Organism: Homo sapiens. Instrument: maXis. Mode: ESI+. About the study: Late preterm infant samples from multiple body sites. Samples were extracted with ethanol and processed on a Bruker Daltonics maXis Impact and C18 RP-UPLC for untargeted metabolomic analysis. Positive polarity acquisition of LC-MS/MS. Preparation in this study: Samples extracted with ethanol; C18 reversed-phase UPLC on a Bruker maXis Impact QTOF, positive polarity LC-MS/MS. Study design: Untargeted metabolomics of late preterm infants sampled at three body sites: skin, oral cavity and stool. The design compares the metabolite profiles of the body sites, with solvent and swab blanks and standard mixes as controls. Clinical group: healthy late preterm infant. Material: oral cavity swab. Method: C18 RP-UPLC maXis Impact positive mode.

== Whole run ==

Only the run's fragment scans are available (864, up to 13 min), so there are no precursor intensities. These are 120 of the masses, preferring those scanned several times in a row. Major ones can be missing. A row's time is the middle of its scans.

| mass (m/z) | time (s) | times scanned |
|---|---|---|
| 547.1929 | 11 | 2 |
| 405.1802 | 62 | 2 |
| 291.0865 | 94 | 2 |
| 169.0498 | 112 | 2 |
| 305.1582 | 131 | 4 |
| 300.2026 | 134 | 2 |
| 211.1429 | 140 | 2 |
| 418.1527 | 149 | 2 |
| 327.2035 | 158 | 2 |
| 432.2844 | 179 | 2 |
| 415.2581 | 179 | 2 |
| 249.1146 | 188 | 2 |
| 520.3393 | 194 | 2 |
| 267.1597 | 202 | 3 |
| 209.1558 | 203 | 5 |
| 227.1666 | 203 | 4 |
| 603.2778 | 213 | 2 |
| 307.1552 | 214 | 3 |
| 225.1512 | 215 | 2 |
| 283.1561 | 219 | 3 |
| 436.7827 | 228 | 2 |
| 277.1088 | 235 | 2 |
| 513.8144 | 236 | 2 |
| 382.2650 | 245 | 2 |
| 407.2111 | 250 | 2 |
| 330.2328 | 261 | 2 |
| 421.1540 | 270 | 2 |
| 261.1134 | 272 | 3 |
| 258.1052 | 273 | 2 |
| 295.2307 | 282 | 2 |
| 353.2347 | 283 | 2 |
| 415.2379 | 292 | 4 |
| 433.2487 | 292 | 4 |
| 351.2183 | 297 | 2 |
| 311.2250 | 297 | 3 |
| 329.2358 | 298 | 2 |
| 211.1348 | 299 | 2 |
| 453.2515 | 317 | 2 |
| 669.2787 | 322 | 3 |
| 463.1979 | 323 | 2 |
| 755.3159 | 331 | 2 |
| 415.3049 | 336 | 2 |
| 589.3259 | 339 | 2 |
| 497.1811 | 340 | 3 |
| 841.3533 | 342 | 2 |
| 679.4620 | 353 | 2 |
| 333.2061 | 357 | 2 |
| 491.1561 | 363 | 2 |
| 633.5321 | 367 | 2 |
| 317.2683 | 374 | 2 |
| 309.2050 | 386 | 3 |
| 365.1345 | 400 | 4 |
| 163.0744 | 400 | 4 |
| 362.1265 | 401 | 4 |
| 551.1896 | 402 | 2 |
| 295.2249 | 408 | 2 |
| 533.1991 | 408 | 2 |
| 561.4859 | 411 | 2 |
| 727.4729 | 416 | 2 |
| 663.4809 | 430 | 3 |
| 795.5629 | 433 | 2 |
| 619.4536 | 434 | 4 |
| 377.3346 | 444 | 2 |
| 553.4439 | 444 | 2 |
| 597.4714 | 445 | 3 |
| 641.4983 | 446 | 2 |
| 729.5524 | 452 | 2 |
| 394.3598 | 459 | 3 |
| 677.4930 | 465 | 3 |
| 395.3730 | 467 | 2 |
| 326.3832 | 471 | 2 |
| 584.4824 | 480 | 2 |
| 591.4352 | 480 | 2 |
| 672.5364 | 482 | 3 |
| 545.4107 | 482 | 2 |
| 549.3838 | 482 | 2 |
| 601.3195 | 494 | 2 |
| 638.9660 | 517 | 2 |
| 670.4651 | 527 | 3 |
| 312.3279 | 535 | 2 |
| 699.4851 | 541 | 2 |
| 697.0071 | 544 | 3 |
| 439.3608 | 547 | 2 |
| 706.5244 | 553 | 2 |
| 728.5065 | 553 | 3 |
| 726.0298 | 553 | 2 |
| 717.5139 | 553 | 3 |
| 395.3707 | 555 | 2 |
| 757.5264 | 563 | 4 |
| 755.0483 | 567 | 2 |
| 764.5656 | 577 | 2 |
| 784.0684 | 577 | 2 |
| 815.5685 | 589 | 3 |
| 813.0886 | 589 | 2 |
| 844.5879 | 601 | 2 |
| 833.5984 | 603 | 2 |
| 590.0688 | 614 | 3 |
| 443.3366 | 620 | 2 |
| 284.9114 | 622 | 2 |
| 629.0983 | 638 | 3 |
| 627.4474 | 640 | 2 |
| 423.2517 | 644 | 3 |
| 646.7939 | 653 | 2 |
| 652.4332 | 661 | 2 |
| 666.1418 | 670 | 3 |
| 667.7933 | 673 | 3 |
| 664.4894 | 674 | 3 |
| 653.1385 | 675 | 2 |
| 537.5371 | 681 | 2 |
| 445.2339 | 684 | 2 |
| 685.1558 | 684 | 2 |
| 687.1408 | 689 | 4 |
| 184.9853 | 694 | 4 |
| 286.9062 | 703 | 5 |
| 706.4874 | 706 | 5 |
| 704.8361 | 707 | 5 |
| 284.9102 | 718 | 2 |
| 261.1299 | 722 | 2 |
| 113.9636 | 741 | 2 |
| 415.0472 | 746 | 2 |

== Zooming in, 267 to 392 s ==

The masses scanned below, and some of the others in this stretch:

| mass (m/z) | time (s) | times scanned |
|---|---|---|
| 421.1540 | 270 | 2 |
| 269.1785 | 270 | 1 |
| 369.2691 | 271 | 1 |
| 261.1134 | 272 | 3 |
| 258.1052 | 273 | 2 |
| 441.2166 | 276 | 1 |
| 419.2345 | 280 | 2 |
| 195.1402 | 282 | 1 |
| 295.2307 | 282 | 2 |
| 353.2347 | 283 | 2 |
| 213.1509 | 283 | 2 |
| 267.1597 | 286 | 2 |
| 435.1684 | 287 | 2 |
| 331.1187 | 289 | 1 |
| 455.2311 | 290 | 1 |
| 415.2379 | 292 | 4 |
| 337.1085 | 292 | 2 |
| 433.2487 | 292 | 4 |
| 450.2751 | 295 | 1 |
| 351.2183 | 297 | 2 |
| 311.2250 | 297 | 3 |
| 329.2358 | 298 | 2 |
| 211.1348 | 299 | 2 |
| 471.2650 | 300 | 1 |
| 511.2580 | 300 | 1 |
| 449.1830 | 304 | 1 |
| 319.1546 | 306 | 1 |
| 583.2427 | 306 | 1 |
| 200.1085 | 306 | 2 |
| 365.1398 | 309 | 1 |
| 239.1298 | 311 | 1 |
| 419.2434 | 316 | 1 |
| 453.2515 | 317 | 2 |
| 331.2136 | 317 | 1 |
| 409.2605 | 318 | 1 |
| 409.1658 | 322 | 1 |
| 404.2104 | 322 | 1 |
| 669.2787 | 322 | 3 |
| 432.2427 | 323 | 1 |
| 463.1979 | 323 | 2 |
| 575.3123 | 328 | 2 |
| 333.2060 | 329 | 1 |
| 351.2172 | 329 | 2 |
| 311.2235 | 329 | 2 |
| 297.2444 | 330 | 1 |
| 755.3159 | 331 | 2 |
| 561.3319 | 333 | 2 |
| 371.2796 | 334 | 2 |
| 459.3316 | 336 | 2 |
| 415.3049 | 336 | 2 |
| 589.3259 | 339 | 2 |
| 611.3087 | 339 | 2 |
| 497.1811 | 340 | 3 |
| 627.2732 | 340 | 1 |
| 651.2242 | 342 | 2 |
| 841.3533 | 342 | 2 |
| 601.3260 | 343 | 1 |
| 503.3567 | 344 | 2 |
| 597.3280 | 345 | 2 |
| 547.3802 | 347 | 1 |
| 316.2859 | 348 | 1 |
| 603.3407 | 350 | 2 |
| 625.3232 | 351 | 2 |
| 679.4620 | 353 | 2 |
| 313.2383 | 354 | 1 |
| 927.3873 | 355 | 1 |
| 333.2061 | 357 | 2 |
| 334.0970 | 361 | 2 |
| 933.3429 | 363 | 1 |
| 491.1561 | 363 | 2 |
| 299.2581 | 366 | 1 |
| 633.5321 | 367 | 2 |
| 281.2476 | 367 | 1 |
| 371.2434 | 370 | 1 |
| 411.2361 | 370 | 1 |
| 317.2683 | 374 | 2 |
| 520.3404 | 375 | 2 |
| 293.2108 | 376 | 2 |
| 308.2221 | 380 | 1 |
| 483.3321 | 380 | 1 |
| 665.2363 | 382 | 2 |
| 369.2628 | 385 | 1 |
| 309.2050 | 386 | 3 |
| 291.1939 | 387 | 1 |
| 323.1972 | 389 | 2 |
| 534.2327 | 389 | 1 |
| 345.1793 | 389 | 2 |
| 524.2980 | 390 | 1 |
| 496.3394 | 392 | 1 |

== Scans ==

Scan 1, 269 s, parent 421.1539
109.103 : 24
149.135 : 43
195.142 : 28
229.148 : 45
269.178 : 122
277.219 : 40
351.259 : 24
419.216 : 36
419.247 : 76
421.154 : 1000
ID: Not annotated.

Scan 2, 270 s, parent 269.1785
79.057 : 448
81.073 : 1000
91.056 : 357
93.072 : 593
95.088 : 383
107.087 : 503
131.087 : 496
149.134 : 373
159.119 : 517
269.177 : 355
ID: Best ion formula, uncertain: C15H25O4+. This scan alone may not settle the call.
Annotated peaks: 91.056 = C7H7+ | 93.072 = C7H9+ | 95.088 = C7H11+ | 107.087 = C8H11+ | 131.087 = C10H11+ | 149.134 = C11H17+ | 159.119 = C12H15+ | 269.177 = C15H25O4+ (precursor)

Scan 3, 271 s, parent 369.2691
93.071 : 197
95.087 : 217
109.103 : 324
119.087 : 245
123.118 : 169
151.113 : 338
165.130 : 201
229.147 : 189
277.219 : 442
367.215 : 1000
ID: Likely formula C21H36O5 ([M+H]+, ion C21H37O5+).
Annotated peaks: 93.071 = C7H9+ | 95.087 = C7H11+ | 109.103 = C8H13+ | 119.087 = C9H11+ | 123.118 = C9H15+ | 151.113 = C10H15O+ | 165.130 = C11H17O+ | 277.219 = C18H29O2+ (loss of C3H8O3)

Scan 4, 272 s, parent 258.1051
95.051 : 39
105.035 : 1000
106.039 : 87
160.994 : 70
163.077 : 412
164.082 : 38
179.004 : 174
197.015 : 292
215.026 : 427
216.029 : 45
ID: Probably not a sample metabolite as such: calcium adduct ion, CaC10H20NO4+.

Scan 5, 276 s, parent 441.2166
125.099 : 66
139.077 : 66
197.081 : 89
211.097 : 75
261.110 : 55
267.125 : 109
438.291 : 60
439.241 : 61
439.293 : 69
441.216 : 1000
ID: Not annotated.

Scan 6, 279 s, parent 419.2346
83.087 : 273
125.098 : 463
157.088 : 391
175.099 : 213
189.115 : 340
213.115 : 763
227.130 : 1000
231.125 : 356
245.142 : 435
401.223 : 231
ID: Ranked ion formulas (unconfirmed): C23H32FN2O4+ 0.11. Precursor loses H2O to 401.223. Fragments with one fitting formula: 83.087 C6H11+.

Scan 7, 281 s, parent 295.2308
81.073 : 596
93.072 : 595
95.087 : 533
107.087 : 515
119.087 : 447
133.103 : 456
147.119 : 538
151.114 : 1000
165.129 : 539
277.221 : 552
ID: The ion is C18H31O3+.
Annotated peaks: 95.087 = C7H11+ | 107.087 = C8H11+ | 119.087 = C9H11+ | 133.103 = C10H13+ | 147.119 = C11H15+ | 151.114 = C10H15O+ | 165.129 = C11H17O+

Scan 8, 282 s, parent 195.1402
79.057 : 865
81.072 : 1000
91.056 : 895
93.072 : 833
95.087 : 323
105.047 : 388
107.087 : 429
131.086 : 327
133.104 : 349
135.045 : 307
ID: The ion is C12H19O2+. This scan alone may not settle the call. Some main peaks are unassigned, so the spectrum may be mixed.

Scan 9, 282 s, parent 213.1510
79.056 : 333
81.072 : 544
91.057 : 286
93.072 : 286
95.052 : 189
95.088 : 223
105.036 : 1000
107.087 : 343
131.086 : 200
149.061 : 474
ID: The ion is C12H21O3+. This ion alone may not settle the call. Some main peaks are unassigned, so the spectrum may be mixed.

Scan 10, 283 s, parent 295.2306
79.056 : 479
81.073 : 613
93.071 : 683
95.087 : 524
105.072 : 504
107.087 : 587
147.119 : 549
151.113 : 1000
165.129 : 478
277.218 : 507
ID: The ion is C18H31O3+. This scan alone may not settle the call.
Annotated peaks: 79.056 = C6H7+ | 93.071 = C7H9+ | 95.087 = C7H11+ | 105.072 = C8H9+ | 107.087 = C8H11+ | 147.119 = C11H15+ | 151.113 = C10H15O+ | 165.129 = C11H17O+ | 277.218 = C18H29O2+ (loss of H2O)

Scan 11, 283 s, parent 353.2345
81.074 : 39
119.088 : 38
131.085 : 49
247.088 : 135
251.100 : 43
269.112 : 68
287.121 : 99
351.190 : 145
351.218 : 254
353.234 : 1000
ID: Best ion formula, uncertain: C20H33O5+. This scan alone may not settle the call.

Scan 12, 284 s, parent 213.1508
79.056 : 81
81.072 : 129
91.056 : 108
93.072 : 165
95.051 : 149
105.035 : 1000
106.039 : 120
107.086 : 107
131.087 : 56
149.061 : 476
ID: The ion is C12H21O3+.
Annotated peaks: 81.072 = C6H9+ | 91.056 = C7H7+ | 93.072 = C7H9+ | 105.035 = C7H5O+ | 107.086 = C8H11+ | 131.087 = C10H11+

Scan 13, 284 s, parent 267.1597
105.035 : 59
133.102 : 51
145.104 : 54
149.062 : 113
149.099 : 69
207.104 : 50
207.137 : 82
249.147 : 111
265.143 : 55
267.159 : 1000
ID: The ion is C15H23O4+.
Annotated peaks: 105.035 = C7H5O+ | 133.102 = C10H13+ | 149.062 = C9H9O2+ | 207.104 = C12H15O3+ (loss of C3H8O) | 207.137 = C13H19O2+ (loss of C2H4O2) | 249.147 = C15H21O3+ (loss of H2O) | 267.159 = C15H23O4+ (precursor)

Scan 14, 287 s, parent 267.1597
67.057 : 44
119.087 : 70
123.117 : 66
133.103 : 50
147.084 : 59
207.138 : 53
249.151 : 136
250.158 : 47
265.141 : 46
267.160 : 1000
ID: The ion is C15H23O4+.
Annotated peaks: 119.087 = C9H11+ | 123.117 = C9H15+ | 133.103 = C10H13+ | 207.138 = C13H19O2+ (loss of C2H4O2) | 249.151 = C15H21O3+ (loss of H2O) | 267.160 = C15H23O4+ (precursor)

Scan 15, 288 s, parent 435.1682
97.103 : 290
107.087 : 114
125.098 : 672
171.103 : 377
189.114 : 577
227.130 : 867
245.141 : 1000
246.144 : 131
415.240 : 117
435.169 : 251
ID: Best ion formula, uncertain: C20H28NaO9+. This scan alone may not settle the call.
Annotated peaks: 97.103 = C7H13+ | 107.087 = C8H11+ | 125.098 = C8H13O+ | 171.103 = C9H15O3+ | 189.114 = C9H17O4+ | 227.130 = C12H19O4+ | 245.141 = C12H21O5+

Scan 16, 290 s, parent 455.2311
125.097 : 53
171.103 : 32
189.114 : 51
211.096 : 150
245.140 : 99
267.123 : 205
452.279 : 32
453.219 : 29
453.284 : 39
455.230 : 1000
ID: Best ion formula, uncertain: C21H36NaO9+.
Annotated peaks: 125.097 = C8H13O+ | 171.103 = C9H15O3+ | 189.114 = C9H17O4+ | 245.140 = C12H21O5+ | 455.230 = C21H36NaO9+ (precursor)

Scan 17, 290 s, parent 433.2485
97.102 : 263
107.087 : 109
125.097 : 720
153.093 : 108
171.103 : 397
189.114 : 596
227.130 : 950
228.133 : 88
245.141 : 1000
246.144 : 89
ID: Best ion formula, uncertain: C21H37O9+.
Annotated peaks: 97.102 = C7H13+ | 107.087 = C8H11+ | 125.097 = C8H13O+ | 171.103 = C9H15O3+ | 189.114 = C9H17O4+ | 227.130 = C12H19O4+ | 245.141 = C12H21O5+

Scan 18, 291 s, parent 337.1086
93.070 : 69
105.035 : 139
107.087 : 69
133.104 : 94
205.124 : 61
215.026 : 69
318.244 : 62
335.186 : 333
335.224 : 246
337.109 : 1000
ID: Best ion formula, uncertain: C18H18NaO5+. This scan alone may not settle the call.

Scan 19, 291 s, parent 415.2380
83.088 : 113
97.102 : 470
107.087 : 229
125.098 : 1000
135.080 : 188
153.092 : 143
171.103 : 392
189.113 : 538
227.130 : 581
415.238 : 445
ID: The ion is C21H35O8+.
Annotated peaks: 97.102 = C7H13+ | 107.087 = C8H11+ | 125.098 = C8H13O+ | 135.080 = C9H11O+ | 153.092 = C9H13O2+ | 171.103 = C9H15O3+ | 189.113 = C9H17O4+ | 227.130 = C12H19O4+ | 415.238 = C21H35O8+ (precursor)

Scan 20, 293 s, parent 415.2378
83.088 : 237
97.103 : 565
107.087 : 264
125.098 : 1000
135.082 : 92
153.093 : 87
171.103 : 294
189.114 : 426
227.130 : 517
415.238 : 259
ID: The ion is C21H35O8+.
Annotated peaks: 97.103 = C7H13+ | 107.087 = C8H11+ | 125.098 = C8H13O+ | 135.082 = C9H11O+ | 153.093 = C9H13O2+ | 171.103 = C9H15O3+ | 189.114 = C9H17O4+ | 227.130 = C12H19O4+ | 415.238 = C21H35O8+ (precursor)

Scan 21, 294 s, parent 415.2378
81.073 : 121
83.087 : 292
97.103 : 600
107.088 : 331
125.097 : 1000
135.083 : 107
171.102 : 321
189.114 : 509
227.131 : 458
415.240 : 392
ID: Best ion formula, uncertain: C21H35O8+.
Annotated peaks: 83.087 = C6H11+ | 97.103 = C7H13+ | 125.097 = C8H13O+ | 171.102 = C9H15O3+ | 189.114 = C9H17O4+ | 227.131 = C12H19O4+

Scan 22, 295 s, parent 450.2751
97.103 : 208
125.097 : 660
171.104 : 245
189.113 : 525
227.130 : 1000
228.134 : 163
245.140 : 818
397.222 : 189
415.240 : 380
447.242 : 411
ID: Best ion formula, uncertain: C21H40NO9+.
Annotated peaks: 97.103 = C7H13+ | 125.097 = C8H13O+ | 171.104 = C9H15O3+ | 189.113 = C9H17O4+ | 227.130 = C12H19O4+ | 245.140 = C12H21O5+ | 397.222 = C21H33O7+ (loss of 2 H2O + NH3)

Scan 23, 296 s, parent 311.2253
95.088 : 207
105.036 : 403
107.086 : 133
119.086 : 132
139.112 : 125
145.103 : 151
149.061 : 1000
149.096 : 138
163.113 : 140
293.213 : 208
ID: The ion is C18H31O4+.
Annotated peaks: 95.088 = C7H11+ | 107.086 = C8H11+ | 119.086 = C9H11+ | 139.112 = C9H15O+ | 145.103 = C11H13+ | 149.061 = C9H9O2+ | 149.096 = C10H13O+ | 163.113 = C11H15O+ | 293.213 = C18H29O3+ (loss of H2O)

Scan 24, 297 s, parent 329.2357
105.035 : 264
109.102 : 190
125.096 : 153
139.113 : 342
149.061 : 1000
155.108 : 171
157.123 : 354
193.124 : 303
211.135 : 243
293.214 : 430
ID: Tentatively the lipid FA 18:2;O3 (C18H32O5, [M+H]+).
Annotated peaks: 105.035 = C7H5O+ | 109.102 = C8H13+ | 125.096 = C8H13O+ | 139.113 = C9H15O+ | 149.061 = C9H9O2+ | 155.108 = C9H15O2+ | 157.123 = C9H17O2+ | 211.135 = C12H19O3+ | 293.214 = C18H29O3+ (loss of 2 H2O)

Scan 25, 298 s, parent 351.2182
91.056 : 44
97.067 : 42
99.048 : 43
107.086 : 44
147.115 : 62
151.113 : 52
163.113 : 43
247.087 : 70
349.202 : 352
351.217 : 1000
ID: Appears at about the same time as scan 24, and together they fit one molecule, C18H32O5, as [M+H]+ there and [M+Na]+ here. Without that clue: Best ion formula, uncertain: C20H31O5+. This scan alone may not settle the call.

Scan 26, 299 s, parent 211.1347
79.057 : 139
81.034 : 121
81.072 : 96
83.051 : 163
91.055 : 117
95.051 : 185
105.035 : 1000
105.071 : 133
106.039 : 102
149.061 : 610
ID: Likely formula C12H18O3 ([M+H]+, ion C12H19O3+). This scan alone may not settle the call.
Annotated peaks: 81.034 = C5H5O+ | 81.072 = C6H9+ | 91.055 = C7H7+ | 105.035 = C7H5O+ | 105.071 = C8H9+ | 149.061 = C9H9O2+

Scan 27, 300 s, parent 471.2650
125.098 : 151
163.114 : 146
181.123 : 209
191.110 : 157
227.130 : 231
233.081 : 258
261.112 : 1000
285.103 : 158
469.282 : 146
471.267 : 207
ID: Not annotated.

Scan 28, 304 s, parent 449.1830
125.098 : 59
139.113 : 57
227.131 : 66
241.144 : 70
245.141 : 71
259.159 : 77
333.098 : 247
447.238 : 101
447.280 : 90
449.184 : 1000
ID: Best ion formula, uncertain: C21H30NaO9+. This scan alone may not settle the call.
Annotated peaks: 125.098 = C8H13O+ | 139.113 = C9H15O+ | 227.131 = C12H19O4+ | 245.141 = C12H21O5+ | 333.098 = C15H18NaO7+ | 449.184 = C21H30NaO9+ (precursor)

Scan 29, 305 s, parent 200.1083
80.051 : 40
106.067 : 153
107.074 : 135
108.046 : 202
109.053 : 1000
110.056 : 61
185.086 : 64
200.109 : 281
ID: [M+H]+ of C13H13NO; a weak lead is 3-(4-methylanilino)phenol, Cc1ccc(Nc2cccc(O)c2)cc1 or something close to it.
Annotated peaks: 106.067 = C7H8N+ (loss of C6H6O) | 108.046 = C6H6NO+ (loss of C7H8) | 200.109 = C13H14NO+ (precursor)

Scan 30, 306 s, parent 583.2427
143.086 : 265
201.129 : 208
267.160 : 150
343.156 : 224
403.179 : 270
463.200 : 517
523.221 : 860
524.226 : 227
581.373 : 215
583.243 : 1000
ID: Best ion formula, uncertain: C26H40NaO13+. This scan alone may not settle the call.
Annotated peaks: 143.086 = C11H11+ | 201.129 = C14H17O+ | 343.156 = C18H24NaO5+ | 403.179 = C15H31O12+ | 583.243 = C26H40NaO13+ (precursor)

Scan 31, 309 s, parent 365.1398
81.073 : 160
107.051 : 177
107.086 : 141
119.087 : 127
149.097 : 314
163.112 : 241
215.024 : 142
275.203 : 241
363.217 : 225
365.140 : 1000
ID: Best ion formula, uncertain: C20H22NaO5+. This ion alone may not settle the call.
Annotated peaks: 107.051 = C7H7O+ | 107.086 = C8H11+ | 119.087 = C9H11+ | 149.097 = C10H13O+ | 163.112 = C11H15O+ | 365.140 = C20H22NaO5+ (precursor)

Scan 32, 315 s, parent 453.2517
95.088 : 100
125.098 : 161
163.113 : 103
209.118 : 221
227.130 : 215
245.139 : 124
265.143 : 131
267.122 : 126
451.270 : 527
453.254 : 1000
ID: No confident match or formula.

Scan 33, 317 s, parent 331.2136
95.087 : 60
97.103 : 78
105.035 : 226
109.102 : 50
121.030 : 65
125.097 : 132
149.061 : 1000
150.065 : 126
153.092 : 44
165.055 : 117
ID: Ranked ion formulas (unconfirmed): C18H27N4O2+ 0.16. Fragments with one fitting formula: 97.103 C7H13+, 95.087 C7H11+.

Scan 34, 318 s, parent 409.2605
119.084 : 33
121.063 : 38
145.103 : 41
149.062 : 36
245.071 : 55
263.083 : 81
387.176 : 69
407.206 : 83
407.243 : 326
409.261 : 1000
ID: Best ion formula, uncertain: C23H37O6+. This scan alone may not settle the call.

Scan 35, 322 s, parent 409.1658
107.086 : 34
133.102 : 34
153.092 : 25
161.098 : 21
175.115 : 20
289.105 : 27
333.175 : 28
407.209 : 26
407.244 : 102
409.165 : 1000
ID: Best ion formula, uncertain: C22H26NaO6+. This scan alone may not settle the call.
Annotated peaks: 107.086 = C8H11+ | 133.102 = C10H13+ | 153.092 = C9H13O2+ | 161.098 = C11H13O+ | 409.165 = C22H26NaO6+ (precursor)
Structure candidates for C22H26O6 [M+Na]+, most likely first: Cc1cccc(C2OC3COC(c4cccc(C)c4)OC3C(C(O)CO)O2)c1 (12%) | none of these (88%)

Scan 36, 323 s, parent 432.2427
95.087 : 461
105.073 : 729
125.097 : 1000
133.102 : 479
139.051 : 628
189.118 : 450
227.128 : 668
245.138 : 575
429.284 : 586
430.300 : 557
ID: The ion is C24H34NO6+. This scan alone may not settle the call.
Annotated peaks: 95.087 = C7H11+ | 125.097 = C8H13O+ | 133.102 = C10H13+ | 227.128 = C12H19O4+ | 245.138 = C12H21O5+

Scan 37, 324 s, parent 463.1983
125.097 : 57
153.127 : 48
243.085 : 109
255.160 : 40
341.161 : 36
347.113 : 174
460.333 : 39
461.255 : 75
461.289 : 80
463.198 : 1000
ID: Best ion formula, uncertain: C22H32NaO9+. This scan alone may not settle the call.
Annotated peaks: 125.097 = C8H13O+ | 347.113 = C16H20NaO7+ | 463.198 = C22H32NaO9+ (precursor)

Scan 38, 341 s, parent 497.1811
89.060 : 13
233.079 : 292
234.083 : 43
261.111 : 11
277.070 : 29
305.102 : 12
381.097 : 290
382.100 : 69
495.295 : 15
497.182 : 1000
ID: Likely formula C25H30O9 ([M+Na]+, ion C25H30NaO9+).
Annotated peaks: 89.060 = C4H9O2+ | 381.097 = C19H18NaO7+ | 497.182 = C25H30NaO9+ (precursor)

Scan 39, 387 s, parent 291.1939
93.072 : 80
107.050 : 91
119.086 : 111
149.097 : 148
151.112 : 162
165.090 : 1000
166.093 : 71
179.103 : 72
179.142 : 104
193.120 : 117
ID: The ion is C18H27O3+.
Annotated peaks: 93.072 = C7H9+ | 107.050 = C7H7O+ | 119.086 = C9H11+ | 149.097 = C10H13O+ | 151.112 = C10H15O+ | 165.090 = C10H13O2+ | 179.142 = C12H19O+

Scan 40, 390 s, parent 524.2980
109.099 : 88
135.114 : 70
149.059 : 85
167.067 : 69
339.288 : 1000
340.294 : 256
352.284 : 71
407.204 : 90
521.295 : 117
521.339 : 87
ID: The ion is C24H47NO9P+.
Annotated peaks: 149.059 = C9H9O2+ | 339.288 = C21H39O3+ | 352.284 = C21H38NO3+ | 407.204 = C22H32O5P+

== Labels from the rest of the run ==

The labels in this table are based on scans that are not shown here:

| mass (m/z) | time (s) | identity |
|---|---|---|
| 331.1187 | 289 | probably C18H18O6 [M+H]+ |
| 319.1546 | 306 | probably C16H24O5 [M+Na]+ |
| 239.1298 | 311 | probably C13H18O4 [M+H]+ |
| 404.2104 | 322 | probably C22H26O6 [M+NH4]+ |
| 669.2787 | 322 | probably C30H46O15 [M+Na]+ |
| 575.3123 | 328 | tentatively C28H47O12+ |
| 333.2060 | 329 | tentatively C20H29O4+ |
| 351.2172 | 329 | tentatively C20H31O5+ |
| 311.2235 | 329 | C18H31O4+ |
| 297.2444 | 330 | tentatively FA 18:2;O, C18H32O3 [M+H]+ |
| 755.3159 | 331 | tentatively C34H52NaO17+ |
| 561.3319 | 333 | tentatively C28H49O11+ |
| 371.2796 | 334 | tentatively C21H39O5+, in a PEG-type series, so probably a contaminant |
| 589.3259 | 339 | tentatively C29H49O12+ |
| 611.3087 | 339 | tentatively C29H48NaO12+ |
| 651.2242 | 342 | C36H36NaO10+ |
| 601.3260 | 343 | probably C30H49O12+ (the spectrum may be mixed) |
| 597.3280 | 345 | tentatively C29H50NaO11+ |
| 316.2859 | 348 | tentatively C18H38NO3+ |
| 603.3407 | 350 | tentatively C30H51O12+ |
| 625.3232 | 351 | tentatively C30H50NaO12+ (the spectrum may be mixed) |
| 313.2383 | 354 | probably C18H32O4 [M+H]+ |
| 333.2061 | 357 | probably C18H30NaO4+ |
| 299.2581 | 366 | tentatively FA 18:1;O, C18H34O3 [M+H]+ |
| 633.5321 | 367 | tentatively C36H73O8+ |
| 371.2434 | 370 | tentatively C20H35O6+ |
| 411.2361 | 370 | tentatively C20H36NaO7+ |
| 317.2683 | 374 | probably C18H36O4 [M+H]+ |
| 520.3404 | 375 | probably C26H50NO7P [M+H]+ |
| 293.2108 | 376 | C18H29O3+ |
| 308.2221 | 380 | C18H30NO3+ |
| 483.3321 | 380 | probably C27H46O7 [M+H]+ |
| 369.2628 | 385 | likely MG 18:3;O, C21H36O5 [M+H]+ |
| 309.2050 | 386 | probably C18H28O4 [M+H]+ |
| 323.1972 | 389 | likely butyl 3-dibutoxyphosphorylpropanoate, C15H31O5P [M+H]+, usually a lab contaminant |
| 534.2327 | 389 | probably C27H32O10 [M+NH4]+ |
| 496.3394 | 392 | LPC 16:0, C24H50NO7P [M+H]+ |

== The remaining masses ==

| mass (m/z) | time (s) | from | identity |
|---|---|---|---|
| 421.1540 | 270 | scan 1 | not assigned |
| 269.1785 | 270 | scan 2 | tentatively C15H25O4+ |
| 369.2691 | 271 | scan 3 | probably C21H36O5 [M+H]+ |
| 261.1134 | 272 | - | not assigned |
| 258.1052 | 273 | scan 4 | probably a calcium adduct ion |
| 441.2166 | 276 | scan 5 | not assigned |
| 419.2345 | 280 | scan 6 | not assigned |
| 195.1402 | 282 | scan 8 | probably C12H19O2+ (the spectrum may be mixed) |
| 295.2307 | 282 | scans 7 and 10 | C18H31O3+ |
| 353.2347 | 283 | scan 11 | tentatively C20H33O5+ |
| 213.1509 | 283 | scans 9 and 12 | probably C12H21O3+ (the spectrum may be mixed) |
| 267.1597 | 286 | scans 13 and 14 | C15H23O4+ |
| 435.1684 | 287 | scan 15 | tentatively C20H28NaO9+ |
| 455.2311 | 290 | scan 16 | tentatively C21H36NaO9+ |
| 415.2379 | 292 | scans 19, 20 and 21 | C21H35O8+ |
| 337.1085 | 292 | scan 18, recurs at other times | tentatively C18H18NaO5+ (perhaps background, or a peak's tail) |
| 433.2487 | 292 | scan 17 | tentatively C21H37O9+ |
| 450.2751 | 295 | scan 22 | tentatively C21H40NO9+ |
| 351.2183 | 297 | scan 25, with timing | tentatively C20H31O5+, though it may just be [M+Na]+ of the molecule that gives 329.2358 (tentatively FA 18:2;O3) |
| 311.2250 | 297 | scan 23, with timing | probably [M+H-H2O]+ of the molecule that gives 329.2358 (tentatively FA 18:2;O3) |
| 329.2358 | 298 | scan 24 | tentatively FA 18:2;O3, C18H32O5 [M+H]+ |
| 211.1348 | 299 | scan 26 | probably C12H18O3 [M+H]+ |
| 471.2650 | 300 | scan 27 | not assigned |
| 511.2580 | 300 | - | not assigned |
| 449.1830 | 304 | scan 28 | tentatively C21H30NaO9+ |
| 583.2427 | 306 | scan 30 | tentatively C26H40NaO13+ |
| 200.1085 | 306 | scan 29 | tentatively 3-(4-methylanilino)phenol or an isomer, C13H13NO [M+H]+ |
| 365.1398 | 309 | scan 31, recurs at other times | tentatively C20H22NaO5+ (perhaps background, or a peak's tail) |
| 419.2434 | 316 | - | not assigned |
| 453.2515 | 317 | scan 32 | not assigned |
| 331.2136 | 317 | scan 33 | not assigned |
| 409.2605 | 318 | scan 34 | tentatively C23H37O6+ |
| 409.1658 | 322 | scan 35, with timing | probably [M+Na]+ of the molecule that gives 404.2104 (C22H26O6) |
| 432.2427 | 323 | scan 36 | probably C24H34NO6+ |
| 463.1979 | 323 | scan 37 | tentatively C22H32NaO9+ |
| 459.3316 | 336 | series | probably an ethoxylated polymer, in a series 44.026 Da apart in neutral mass |
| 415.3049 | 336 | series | probably an ethoxylated polymer, in a series 44.026 Da apart in neutral mass |
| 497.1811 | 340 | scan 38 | probably C25H30O9 [M+Na]+ |
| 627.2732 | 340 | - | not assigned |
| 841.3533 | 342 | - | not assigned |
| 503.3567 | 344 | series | probably an ethoxylated polymer, in a series 44.026 Da apart in neutral mass |
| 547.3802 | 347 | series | probably an ethoxylated polymer, in a series 44.026 Da apart in neutral mass |
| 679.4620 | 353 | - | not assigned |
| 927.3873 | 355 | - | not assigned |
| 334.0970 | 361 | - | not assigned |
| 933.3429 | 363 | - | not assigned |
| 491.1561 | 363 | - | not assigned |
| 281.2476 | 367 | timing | probably [M+H-H2O]+ of the molecule that gives 299.2581 (tentatively FA 18:1;O) |
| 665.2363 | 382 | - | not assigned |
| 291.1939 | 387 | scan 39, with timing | probably [M+H-H2O]+ of the molecule that gives 309.2050 (C18H28O4) |
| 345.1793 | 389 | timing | probably [M+Na]+ of the molecule that gives 323.1972 (likely butyl 3-dibutoxyphosphorylpropanoate), usually a lab contaminant |
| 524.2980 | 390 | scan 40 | C24H47NO9P+ |

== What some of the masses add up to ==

- At 298 s, 2 masses probably come from one molecule, tentatively FA 18:2;O3 (C18H32O5): 329.2358 [M+H]+ and 311.2250 [M+H-H2O]+.
- At 322 s, 2 masses probably come from one molecule, C22H26O6: 404.2104 [M+NH4]+ and 409.1658 [M+Na]+.
- At 366 s, 2 masses probably come from one molecule, tentatively FA 18:1;O (C18H34O3): 299.2581 [M+H]+ and 281.2476 [M+H-H2O]+.
- At 386 s, 2 masses probably come from one molecule, C18H28O4: 309.2050 [M+H]+ and 291.1939 [M+H-H2O]+.
- At 389 s, 2 masses probably come from one molecule, likely butyl 3-dibutoxyphosphorylpropanoate (C15H31O5P), usually a lab contaminant: 323.1972 [M+H]+ and 345.1793 [M+Na]+.